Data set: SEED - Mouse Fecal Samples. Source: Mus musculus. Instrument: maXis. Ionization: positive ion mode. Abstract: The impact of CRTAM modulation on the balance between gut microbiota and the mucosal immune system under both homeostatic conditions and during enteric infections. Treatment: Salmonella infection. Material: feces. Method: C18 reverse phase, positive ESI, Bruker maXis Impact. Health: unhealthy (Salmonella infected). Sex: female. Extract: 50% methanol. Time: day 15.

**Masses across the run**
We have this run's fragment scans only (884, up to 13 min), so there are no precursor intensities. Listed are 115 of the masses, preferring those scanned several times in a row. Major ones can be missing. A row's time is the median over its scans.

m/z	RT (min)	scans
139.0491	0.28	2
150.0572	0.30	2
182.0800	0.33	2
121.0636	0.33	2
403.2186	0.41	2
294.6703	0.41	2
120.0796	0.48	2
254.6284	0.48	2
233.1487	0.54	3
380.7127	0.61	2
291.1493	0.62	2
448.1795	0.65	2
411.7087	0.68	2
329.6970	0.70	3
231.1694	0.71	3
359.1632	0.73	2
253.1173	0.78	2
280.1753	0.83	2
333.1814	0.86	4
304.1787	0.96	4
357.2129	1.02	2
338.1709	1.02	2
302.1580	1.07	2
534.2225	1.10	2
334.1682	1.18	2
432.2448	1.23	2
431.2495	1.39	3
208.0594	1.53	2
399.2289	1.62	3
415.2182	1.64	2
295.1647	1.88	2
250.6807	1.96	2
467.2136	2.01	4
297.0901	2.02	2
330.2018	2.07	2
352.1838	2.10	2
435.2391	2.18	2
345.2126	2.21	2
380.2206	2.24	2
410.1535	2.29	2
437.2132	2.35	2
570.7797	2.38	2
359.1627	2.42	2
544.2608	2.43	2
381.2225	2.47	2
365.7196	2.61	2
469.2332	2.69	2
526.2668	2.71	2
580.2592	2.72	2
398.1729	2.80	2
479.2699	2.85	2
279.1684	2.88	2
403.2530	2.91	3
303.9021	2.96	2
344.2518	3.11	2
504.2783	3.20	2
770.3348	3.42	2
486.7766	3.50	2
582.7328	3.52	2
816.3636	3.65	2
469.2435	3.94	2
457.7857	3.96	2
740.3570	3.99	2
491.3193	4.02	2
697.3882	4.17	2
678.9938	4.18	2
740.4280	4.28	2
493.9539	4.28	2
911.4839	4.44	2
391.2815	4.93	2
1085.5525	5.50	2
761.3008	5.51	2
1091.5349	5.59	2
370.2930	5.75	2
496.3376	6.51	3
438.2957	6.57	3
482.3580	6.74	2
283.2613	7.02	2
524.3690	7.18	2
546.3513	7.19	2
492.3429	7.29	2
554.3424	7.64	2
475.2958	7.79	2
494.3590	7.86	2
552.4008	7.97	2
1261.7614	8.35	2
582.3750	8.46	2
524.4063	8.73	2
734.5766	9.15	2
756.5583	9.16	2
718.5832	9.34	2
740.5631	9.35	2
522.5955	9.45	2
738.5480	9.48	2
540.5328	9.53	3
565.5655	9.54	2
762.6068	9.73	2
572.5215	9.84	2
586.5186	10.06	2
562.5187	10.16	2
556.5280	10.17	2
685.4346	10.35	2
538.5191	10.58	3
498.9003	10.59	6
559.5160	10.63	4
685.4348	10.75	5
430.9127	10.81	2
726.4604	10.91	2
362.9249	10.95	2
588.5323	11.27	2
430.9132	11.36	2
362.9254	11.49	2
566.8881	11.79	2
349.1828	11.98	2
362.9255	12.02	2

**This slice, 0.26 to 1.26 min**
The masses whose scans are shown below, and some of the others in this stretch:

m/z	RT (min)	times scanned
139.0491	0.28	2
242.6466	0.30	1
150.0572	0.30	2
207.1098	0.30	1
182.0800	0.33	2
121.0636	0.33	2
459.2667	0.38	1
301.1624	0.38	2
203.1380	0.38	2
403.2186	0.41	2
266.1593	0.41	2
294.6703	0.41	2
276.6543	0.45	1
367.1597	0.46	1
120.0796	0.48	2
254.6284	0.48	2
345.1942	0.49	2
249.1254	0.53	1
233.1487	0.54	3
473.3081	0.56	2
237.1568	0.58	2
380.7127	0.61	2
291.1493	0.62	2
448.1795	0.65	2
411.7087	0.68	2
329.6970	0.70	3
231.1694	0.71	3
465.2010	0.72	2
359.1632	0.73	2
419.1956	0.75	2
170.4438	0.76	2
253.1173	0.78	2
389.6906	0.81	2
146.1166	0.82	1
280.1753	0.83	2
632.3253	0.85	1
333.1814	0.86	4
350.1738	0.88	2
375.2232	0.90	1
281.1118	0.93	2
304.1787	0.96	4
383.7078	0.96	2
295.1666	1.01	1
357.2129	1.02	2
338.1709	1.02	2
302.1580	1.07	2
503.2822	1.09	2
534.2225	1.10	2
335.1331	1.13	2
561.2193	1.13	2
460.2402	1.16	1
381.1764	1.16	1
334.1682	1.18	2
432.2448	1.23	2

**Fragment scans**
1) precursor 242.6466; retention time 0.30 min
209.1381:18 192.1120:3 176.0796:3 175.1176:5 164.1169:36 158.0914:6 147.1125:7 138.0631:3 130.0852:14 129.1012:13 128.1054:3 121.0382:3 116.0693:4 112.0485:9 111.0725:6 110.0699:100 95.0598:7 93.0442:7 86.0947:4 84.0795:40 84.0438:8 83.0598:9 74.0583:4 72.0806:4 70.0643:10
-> No confident formula. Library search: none.

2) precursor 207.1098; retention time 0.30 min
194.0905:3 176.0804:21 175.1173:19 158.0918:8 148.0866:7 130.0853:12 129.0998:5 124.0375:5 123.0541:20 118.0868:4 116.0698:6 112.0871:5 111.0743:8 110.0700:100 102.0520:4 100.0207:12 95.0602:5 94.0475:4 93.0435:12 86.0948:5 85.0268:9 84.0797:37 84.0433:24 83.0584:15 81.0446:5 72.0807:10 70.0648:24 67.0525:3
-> Small ions: 116.0698 C5H10NO2+, 93.0435 C5H5N2+, 86.0948 C5H12N+, 84.0797 C5H10N+, 84.0433 C4H6NO+, 81.0446 C4H5N2+, 72.0807 C4H10N+, 70.0648 C4H8N+. No confident formula. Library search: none.

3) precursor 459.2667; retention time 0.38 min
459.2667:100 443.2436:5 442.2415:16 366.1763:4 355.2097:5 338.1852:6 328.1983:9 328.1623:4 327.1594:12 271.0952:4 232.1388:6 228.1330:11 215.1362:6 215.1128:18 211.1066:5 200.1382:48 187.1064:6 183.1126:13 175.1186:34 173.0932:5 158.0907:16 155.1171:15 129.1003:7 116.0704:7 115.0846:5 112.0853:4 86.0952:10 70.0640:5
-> Small ions: 155.1171 C8H15N2O+, 116.0704 C5H10NO2+, 115.0846 C5H11N2O+, 112.0853 C5H10N3+, 86.0952 C5H12N+, 70.0640 C4H8N+. Tentative formulas, best first: C21H36N6NaO4+ 0.10. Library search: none.

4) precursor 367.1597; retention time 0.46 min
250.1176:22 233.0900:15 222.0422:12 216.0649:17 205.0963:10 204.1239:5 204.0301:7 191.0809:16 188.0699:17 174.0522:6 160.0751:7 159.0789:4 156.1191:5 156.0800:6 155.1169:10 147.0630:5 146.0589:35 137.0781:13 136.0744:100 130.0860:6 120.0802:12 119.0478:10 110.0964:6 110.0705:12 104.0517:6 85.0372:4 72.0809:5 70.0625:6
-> Best ion formula, uncertain: C16H23N4O6+.
Peaks:
- 72.0809 C4H10N+
- 110.0705 C5H8N3+
- 110.0964 C7H12N+
- 119.0478 C8H7O+
- 130.0860 C6H12NO2+
- 136.0744 C8H10NO+
- 146.0589 C9H8NO+
- 155.1169 C8H15N2O+
- 156.0800 C11H10N+
- 159.0789 C11H11O+
- 160.0751 C10H10NO+
- 188.0699 C11H10NO2+
- 191.0809 C10H11N2O2+
- 205.0963 C11H13N2O2+
- 216.0649 C12H10NO3+
- 233.0900 C12H13N2O3+
Candidates for C16H22N4O6 [M+H]+, with the chance of each:
- Tyr-Asn-Ala, CC(NC(=O)C(CC(N)=O)NC(=O)C(N)Cc1ccc(O)cc1)C(=O)O 20%
- Asn-Tyr-Ala, CC(NC(=O)C(Cc1ccc(O)cc1)NC(=O)C(N)CC(N)=O)C(=O)O 7%
- none of these 73%

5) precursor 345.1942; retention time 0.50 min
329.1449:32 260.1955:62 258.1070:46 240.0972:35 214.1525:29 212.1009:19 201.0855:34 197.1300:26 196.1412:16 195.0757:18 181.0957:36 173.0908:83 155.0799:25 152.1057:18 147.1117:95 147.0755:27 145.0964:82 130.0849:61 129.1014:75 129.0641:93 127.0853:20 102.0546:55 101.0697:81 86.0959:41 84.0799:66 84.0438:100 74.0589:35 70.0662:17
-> Small ions: 129.1014 C6H13N2O+, 129.0641 C5H9N2O2+, 102.0546 C4H8NO2+, 101.0697 C4H9N2O+, 86.0959 C5H12N+, 84.0799 C5H10N+, 84.0438 C4H6NO+, 74.0589 C3H8NO+. No confident formula. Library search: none.

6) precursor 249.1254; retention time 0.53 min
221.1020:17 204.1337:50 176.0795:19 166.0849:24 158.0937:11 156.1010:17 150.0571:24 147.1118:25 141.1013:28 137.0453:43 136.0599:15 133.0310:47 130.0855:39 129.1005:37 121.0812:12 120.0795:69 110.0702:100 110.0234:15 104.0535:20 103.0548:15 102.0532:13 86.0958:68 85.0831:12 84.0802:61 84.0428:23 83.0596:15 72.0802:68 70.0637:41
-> Small ions: 156.1010 C8H14NO2+, 141.1013 C7H13N2O+, 130.0855 C6H12NO2+, 102.0532 C4H8NO2+, 86.0958 C5H12N+, 84.0802 C5H10N+, 83.0596 C4H7N2+, 72.0802 C4H10N+, 70.0637 C4H8N+. No confident formula. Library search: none.

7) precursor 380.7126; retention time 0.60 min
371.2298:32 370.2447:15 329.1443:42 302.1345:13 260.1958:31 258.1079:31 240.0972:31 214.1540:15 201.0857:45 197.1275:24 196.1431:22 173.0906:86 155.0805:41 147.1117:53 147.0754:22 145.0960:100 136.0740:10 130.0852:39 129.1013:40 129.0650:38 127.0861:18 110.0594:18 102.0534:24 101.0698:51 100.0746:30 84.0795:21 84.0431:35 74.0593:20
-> Small ions: 127.0861 C6H11N2O+, 110.0594 C6H8NO+, 102.0534 C4H8NO2+, 101.0698 C4H9N2O+, 84.0795 C5H10N+, 84.0431 C4H6NO+, 74.0593 C3H8NO+. No confident formula. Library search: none.

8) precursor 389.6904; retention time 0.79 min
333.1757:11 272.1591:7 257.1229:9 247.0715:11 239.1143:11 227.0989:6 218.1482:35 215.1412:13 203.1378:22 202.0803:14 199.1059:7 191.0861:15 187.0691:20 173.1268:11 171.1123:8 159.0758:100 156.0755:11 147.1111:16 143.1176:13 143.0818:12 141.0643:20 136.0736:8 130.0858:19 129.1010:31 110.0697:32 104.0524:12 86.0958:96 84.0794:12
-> Small ions: 147.1111 C6H15N2O2+, 143.1176 C7H15N2O+, 141.0643 C6H9N2O2+, 130.0858 C6H12NO2+, 110.0697 C5H8N3+, 86.0958 C5H12N+, 84.0794 C5H10N+. No confident formula. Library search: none.

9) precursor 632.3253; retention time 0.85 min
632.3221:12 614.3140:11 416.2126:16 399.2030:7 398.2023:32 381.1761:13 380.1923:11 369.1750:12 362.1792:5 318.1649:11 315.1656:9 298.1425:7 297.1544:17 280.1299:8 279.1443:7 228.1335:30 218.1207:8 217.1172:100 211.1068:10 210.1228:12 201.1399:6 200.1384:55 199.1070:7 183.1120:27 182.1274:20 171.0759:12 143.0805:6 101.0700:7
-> Likely formula C26H45N7O11 ([M+H]+, ion C26H46N7O11+).
Peaks:
- 101.0700 C4H9N2O+
- 143.0805 C6H11N2O2+
- 171.0759 C7H11N2O3+
- 182.1274 C9H16N3O+
- 183.1120 C9H15N2O2+
- 199.1070 C9H15N2O3+
- 200.1384 C9H18N3O2+
- 211.1068 C10H15N2O3+
- 280.1299 C18H18NO2+
- 381.1761 C19H27NO7+•
- 398.2023 C17H28N5O6+
- 416.2126 C17H30N5O7+
- 632.3221 C26H46N7O11+ (precursor)
Candidates for C26H45N7O11 [M+H]+, with the chance of each:
- CC(C)C(NC(=O)C(N)CCC(N)=O)C(=O)NC(CO)C(=O)NC(C(=O)N1CCCC1C(=O)NC(C(=O)O)C(C)O)C(C)O (in silico) 15%
- none of these 85%

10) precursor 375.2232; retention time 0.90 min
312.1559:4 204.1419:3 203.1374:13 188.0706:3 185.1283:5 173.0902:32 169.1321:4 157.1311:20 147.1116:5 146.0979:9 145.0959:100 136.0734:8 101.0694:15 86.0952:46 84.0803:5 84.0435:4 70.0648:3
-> Likely formula C16H30N4O6 ([M+H]+, ion C16H31N4O6+). Class: Polypeptides.
Peaks:
- 84.0435 C4H6NO+
- 84.0803 C5H10N+
- 86.0952 C5H12N+
- 101.0694 C4H9N2O+
- 145.0959 C6H13N2O2+
- 147.1116 C6H15N2O2+
- 157.1311 C8H17N2O+
- 173.0902 C7H13N2O3+
- 203.1374 C9H19N2O3+
Candidates for C16H30N4O6 [M+H]+, with the chance of each:
- CC(C)CC(NC(=O)C(C)NC(=O)C(C)NC(=O)C(N)C(C)O)C(=O)O (in silico) 7%
- CCC(C)C(NC(=O)C(C)NC(=O)C(C)NC(=O)C(N)C(C)O)C(=O)O (in silico) 4%
- CC(C)CC(NC(=O)C(C)NC(=O)C(N)C(C)O)C(=O)NC(C)C(=O)O 3%
- none of these 86%

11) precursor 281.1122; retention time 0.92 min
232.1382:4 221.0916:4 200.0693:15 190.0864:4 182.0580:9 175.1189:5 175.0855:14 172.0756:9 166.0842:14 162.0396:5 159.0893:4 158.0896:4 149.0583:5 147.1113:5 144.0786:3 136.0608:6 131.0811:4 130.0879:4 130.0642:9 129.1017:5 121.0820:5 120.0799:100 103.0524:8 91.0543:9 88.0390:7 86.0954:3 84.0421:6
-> Level 3: C13H16N2O5 | [M+H]+ | Asp-Phe or isomer | NC(CC(=O)O)C(=O)NC(Cc1ccccc1)C(=O)O. Compound class: Carboxylic acids and derivatives.
Peaks:
- 88.0390 C3H6NO2+
- 91.0543 C7H7+
- 103.0524 C8H7+
- 130.0642 C9H8N+
- 144.0786 C10H10N+
- 149.0583 C9H9O2+
- 166.0842 C9H12NO2+
- 175.0855 C10H11N2O+
- 182.0580 C12H8NO+
- 200.0693 C12H10NO2+

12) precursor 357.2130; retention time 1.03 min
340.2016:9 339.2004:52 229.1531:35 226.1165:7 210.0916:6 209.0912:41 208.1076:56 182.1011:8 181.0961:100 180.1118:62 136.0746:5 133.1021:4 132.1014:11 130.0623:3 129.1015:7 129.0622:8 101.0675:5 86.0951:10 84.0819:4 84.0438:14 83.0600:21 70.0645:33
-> Likely formula C16H28N4O5 ([M+H]+, ion C16H29N4O5+).
Peaks:
- 70.0645 C4H8N+
- 83.0600 C4H7N2+
- 84.0438 C4H6NO+
- 86.0951 C5H12N+
- 129.1015 C6H13N2O+
- 132.1014 C6H14NO2+
- 136.0746 C8H10NO+
- 180.1118 C9H14N3O+
- 181.0961 C9H13N2O2+
- 208.1076 C12H16O3+•
- 209.0912 C10H13N2O3+
- 226.1165 C10H16N3O3+
- 229.1531 C11H21N2O3+
- 339.2004 C16H27N4O4+ (H2O lost)

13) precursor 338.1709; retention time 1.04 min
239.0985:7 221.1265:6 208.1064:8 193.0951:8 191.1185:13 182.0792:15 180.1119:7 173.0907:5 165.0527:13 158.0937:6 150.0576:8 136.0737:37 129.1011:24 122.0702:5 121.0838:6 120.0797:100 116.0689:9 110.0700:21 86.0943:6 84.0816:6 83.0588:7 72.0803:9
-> Likely formula C16H23N3O5 ([M+H]+, ion C16H24N3O5+). This scan alone may not settle the call.
Peaks:
- 72.0803 C4H10N+
- 83.0588 C4H7N2+
- 110.0700 C5H8N3+
- 116.0689 C5H10NO2+
- 122.0702 C6H8N3+
- 129.1011 C6H13N2O+
- 136.0737 C8H10NO+
- 165.0527 C9H9O3+
- 173.0907 C7H13N2O3+
- 180.1119 C9H14N3O+
- 182.0792 C9H12NO3+
- 193.0951 C10H13N2O2+
- 208.1064 C10H14N3O2+
- 221.1265 C12H17N2O2+
Candidates for C16H23N3O5 [M+H]+, with the chance of each:
- Gly-Val-Tyr, CC(C)C(NC(=O)CN)C(=O)NC(Cc1ccc(O)cc1)C(=O)O 7%
- Val-Gly-Tyr, CC(C)C(N)C(=O)NCC(=O)NC(Cc1ccc(O)cc1)C(=O)O 6%
- none of these 87%

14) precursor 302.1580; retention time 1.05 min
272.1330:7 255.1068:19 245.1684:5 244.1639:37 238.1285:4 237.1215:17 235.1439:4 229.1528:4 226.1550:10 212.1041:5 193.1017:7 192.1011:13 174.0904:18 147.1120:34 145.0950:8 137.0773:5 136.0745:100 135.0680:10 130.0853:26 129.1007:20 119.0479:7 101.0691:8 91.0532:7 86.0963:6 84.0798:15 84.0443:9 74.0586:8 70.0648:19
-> Small ions: 145.0950 C6H13N2O2+, 101.0691 C4H9N2O+, 91.0532 C7H7+, 86.0963 C5H12N+, 84.0798 C5H10N+, 84.0443 C4H6NO+, 74.0586 C3H8NO+, 70.0648 C4H8N+. No confident formula. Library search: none.

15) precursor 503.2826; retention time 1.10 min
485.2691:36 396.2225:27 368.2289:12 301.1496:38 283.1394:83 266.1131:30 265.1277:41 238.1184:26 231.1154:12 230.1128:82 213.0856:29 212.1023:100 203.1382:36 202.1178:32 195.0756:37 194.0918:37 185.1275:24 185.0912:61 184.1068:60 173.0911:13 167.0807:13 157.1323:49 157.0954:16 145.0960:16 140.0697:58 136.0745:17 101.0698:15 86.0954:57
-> Likely formula C21H38N6O8 ([M+H]+, ion C21H39N6O8+). Class: Carboxylic acids and derivatives.
Peaks:
- 86.0954 C5H12N+
- 101.0698 C4H9N2O+
- 136.0745 C8H10NO+
- 140.0697 C7H10NO2+
- 145.0960 C6H13N2O2+
- 157.0954 C7H13N2O2+
- 157.1323 C8H17N2O+
- 167.0807 C8H11N2O2+
- 173.0911 C7H13N2O3+
- 184.1068 C8H14N3O2+
- 185.0912 C8H13N2O3+
- 185.1275 C9H17N2O2+
- 195.0756 C9H11N2O3+
- 203.1382 C9H19N2O3+
- 265.1277 C12H17N4O3+
- 283.1394 C14H21NO5+•
- 396.2225 C18H30N5O5+
- 485.2691 C21H37N6O7+ (H2O lost)
Candidates for C21H38N6O8 [M+H]+, with the chance of each:
- CC(C)CC(NC(=O)C(C)NC(=O)C(NC(=O)C(N)CCC(N)=O)C(C)O)C(=O)NC(C)C(=O)O (in silico) 13%
- none of these 87%

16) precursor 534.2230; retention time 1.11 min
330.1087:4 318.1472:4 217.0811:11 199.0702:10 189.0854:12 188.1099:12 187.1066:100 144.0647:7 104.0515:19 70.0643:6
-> Likely formula C21H35N5O9S ([M+H]+, ion C21H36N5O9S+).
Peaks:
- 70.0643 C4H8N+
- 104.0515 C4H10NS+
- 144.0647 C6H10NO3+
- 187.1066 C8H15N2O3+
- 189.0854 C7H13N2O4+
- 199.0702 C8H11N2O4+
- 217.0811 C8H13N2O5+

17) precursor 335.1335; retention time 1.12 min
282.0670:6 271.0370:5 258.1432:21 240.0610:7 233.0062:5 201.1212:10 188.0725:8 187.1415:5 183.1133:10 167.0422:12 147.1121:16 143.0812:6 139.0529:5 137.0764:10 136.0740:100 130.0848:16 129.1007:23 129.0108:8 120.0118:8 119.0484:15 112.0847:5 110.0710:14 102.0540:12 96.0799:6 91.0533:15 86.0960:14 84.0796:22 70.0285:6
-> Small ions: 102.0540 C4H8NO2+, 96.0799 C6H10N+, 91.0533 C7H7+, 86.0960 C5H12N+, 84.0796 C5H10N+, 70.0285 C3H4NO+. No confident formula. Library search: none.

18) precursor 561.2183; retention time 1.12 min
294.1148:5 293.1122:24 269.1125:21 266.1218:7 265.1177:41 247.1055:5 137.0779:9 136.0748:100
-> The ion is C26H33N4O10+. Class: Polypeptides.
Peaks:
- 136.0748 C8H10NO+
- 247.1055 C13H15N2O3+
- 265.1177 C16H15N3O+•
- 293.1122 C14H17N2O5+

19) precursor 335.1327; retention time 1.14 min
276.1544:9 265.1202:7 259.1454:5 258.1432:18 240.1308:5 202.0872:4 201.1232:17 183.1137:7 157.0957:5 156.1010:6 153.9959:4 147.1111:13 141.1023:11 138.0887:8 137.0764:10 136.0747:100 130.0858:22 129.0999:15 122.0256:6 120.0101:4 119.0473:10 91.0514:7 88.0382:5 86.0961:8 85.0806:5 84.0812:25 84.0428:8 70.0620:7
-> Small ions: 156.1010 C8H14NO2+, 147.1111 C6H15N2O2+, 130.0858 C6H12NO2+, 86.0961 C5H12N+. No confident formula. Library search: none.

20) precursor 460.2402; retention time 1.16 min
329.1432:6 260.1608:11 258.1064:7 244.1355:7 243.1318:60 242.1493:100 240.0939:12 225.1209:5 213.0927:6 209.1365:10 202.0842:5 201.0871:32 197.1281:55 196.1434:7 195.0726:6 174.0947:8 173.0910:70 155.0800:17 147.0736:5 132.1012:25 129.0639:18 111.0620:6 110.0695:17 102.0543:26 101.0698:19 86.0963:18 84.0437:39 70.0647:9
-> Likely formula C19H33N5O8 ([M+H]+, ion C19H34N5O8+).
Peaks:
- 70.0647 C4H8N+
- 84.0437 C4H6NO+
- 86.0963 C5H12N+
- 101.0698 C4H9N2O+
- 102.0543 C4H8NO2+
- 110.0695 C5H8N3+
- 129.0639 C5H9N2O2+
- 132.1012 C6H14NO2+
- 155.0800 C7H11N2O2+
- 173.0910 C7H13N2O3+
- 196.1434 C10H18N3O+
- 201.0871 C11H11N3O+•
- 202.0842 C12H12NO2+
- 225.1209 C11H17N2O3+
- 240.0939 C10H14N3O4+
- 243.1318 C11H19N2O4+
- 258.1064 C10H16N3O5+
- 329.1432 C13H21N4O6+

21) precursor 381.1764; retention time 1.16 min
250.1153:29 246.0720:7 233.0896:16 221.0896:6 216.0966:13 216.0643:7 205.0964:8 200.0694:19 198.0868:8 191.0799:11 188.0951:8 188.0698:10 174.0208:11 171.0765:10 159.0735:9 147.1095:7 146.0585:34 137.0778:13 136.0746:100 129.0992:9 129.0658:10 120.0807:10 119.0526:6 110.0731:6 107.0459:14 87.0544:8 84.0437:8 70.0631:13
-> Small ions: 87.0544 C3H7N2O+, 84.0437 C4H6NO+. No confident formula. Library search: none.

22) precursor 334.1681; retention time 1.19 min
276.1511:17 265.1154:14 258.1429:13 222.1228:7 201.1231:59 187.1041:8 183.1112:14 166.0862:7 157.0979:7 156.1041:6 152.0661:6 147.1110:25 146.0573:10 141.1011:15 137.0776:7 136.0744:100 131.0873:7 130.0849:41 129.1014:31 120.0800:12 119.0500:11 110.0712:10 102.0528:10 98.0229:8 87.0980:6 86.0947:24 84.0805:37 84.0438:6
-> Small ions: 147.1110 C6H15N2O2+, 129.1014 C6H13N2O+, 98.0229 C4H4NO2+, 86.0947 C5H12N+, 84.0805 C5H10N+, 84.0438 C4H6NO+. No confident formula. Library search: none.

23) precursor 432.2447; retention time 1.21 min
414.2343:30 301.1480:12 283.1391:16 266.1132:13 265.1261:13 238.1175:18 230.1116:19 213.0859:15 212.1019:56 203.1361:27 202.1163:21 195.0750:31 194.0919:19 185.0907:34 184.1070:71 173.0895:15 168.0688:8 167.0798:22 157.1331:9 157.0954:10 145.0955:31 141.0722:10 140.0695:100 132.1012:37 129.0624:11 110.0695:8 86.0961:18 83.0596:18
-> Likely formula C18H33N5O7 ([M+H]+, ion C18H34N5O7+).
Peaks:
- 83.0596 C4H7N2+
- 86.0961 C5H12N+
- 110.0695 C5H8N3+
- 132.1012 C6H14NO2+
- 140.0695 C7H10NO2+
- 145.0955 C6H13N2O2+
- 157.0954 C7H13N2O2+
- 157.1331 C8H17N2O+
- 167.0798 C8H11N2O2+
- 173.0895 C7H13N2O3+
- 184.1070 C8H14N3O2+
- 185.0907 C8H13N2O3+
- 195.0750 C9H11N2O3+
- 202.1163 C8H16N3O3+
- 203.1361 C9H19N2O3+
- 212.1019 C9H14N3O3+
- 213.0859 C9H13N2O4+
- 230.1116 C9H16N3O4+
- 265.1261 C11H21O7+
- 266.1132 C14H18O5+•
- 301.1480 C12H21N4O5+
Candidates for C18H33N5O7 [M+H]+, with the chance of each:
- CC(C)CC(NC(=O)C(C)NC(=O)C(NC(=O)C(N)CCC(N)=O)C(C)O)C(=O)O (in silico) 9%
- CCC(C)C(NC(=O)C(C)NC(=O)C(NC(=O)C(N)CCC(N)=O)C(C)O)C(=O)O (in silico) 5%
- none of these 86%

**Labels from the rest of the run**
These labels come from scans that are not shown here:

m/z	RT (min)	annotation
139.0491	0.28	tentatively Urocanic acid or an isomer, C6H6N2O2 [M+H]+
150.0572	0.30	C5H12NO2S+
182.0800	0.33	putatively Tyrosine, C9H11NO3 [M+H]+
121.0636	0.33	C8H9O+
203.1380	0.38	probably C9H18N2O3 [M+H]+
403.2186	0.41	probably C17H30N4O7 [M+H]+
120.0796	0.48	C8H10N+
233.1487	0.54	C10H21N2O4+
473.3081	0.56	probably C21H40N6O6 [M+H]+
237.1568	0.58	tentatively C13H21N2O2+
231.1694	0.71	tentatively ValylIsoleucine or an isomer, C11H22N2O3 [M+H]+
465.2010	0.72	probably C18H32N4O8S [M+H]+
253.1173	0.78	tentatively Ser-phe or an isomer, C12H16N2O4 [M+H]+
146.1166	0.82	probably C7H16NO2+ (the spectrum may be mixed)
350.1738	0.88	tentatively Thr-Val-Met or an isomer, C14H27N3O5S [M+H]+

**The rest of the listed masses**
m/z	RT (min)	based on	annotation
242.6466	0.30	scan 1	unknown
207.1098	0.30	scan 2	unknown
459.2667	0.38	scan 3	unknown
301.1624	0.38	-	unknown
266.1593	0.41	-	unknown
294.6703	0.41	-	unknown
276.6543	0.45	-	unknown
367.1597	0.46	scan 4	tentatively C16H23N4O6+
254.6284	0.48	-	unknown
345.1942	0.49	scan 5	unknown
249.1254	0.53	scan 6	unknown
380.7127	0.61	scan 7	unknown
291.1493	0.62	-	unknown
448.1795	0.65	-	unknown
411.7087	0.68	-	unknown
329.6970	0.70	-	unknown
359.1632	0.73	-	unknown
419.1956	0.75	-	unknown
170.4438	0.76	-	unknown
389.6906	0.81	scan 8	unknown
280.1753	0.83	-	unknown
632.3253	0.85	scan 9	probably C26H45N7O11 [M+H]+
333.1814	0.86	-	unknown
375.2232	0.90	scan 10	probably C16H30N4O6 [M+H]+
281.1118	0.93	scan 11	tentatively Asp-Phe or an isomer, C13H16N2O5 [M+H]+
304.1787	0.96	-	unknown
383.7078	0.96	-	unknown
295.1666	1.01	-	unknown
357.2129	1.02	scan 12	probably C16H28N4O5 [M+H]+
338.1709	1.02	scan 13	probably C16H23N3O5 [M+H]+
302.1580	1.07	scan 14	unknown
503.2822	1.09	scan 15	probably C21H38N6O8 [M+H]+
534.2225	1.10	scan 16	probably C21H35N5O9S [M+H]+
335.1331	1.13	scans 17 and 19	unknown
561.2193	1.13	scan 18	C26H33N4O10+
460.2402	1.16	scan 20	probably C19H33N5O8 [M+H]+
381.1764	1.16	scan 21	unknown
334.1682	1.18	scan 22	unknown
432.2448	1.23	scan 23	probably C18H33N5O7 [M+H]+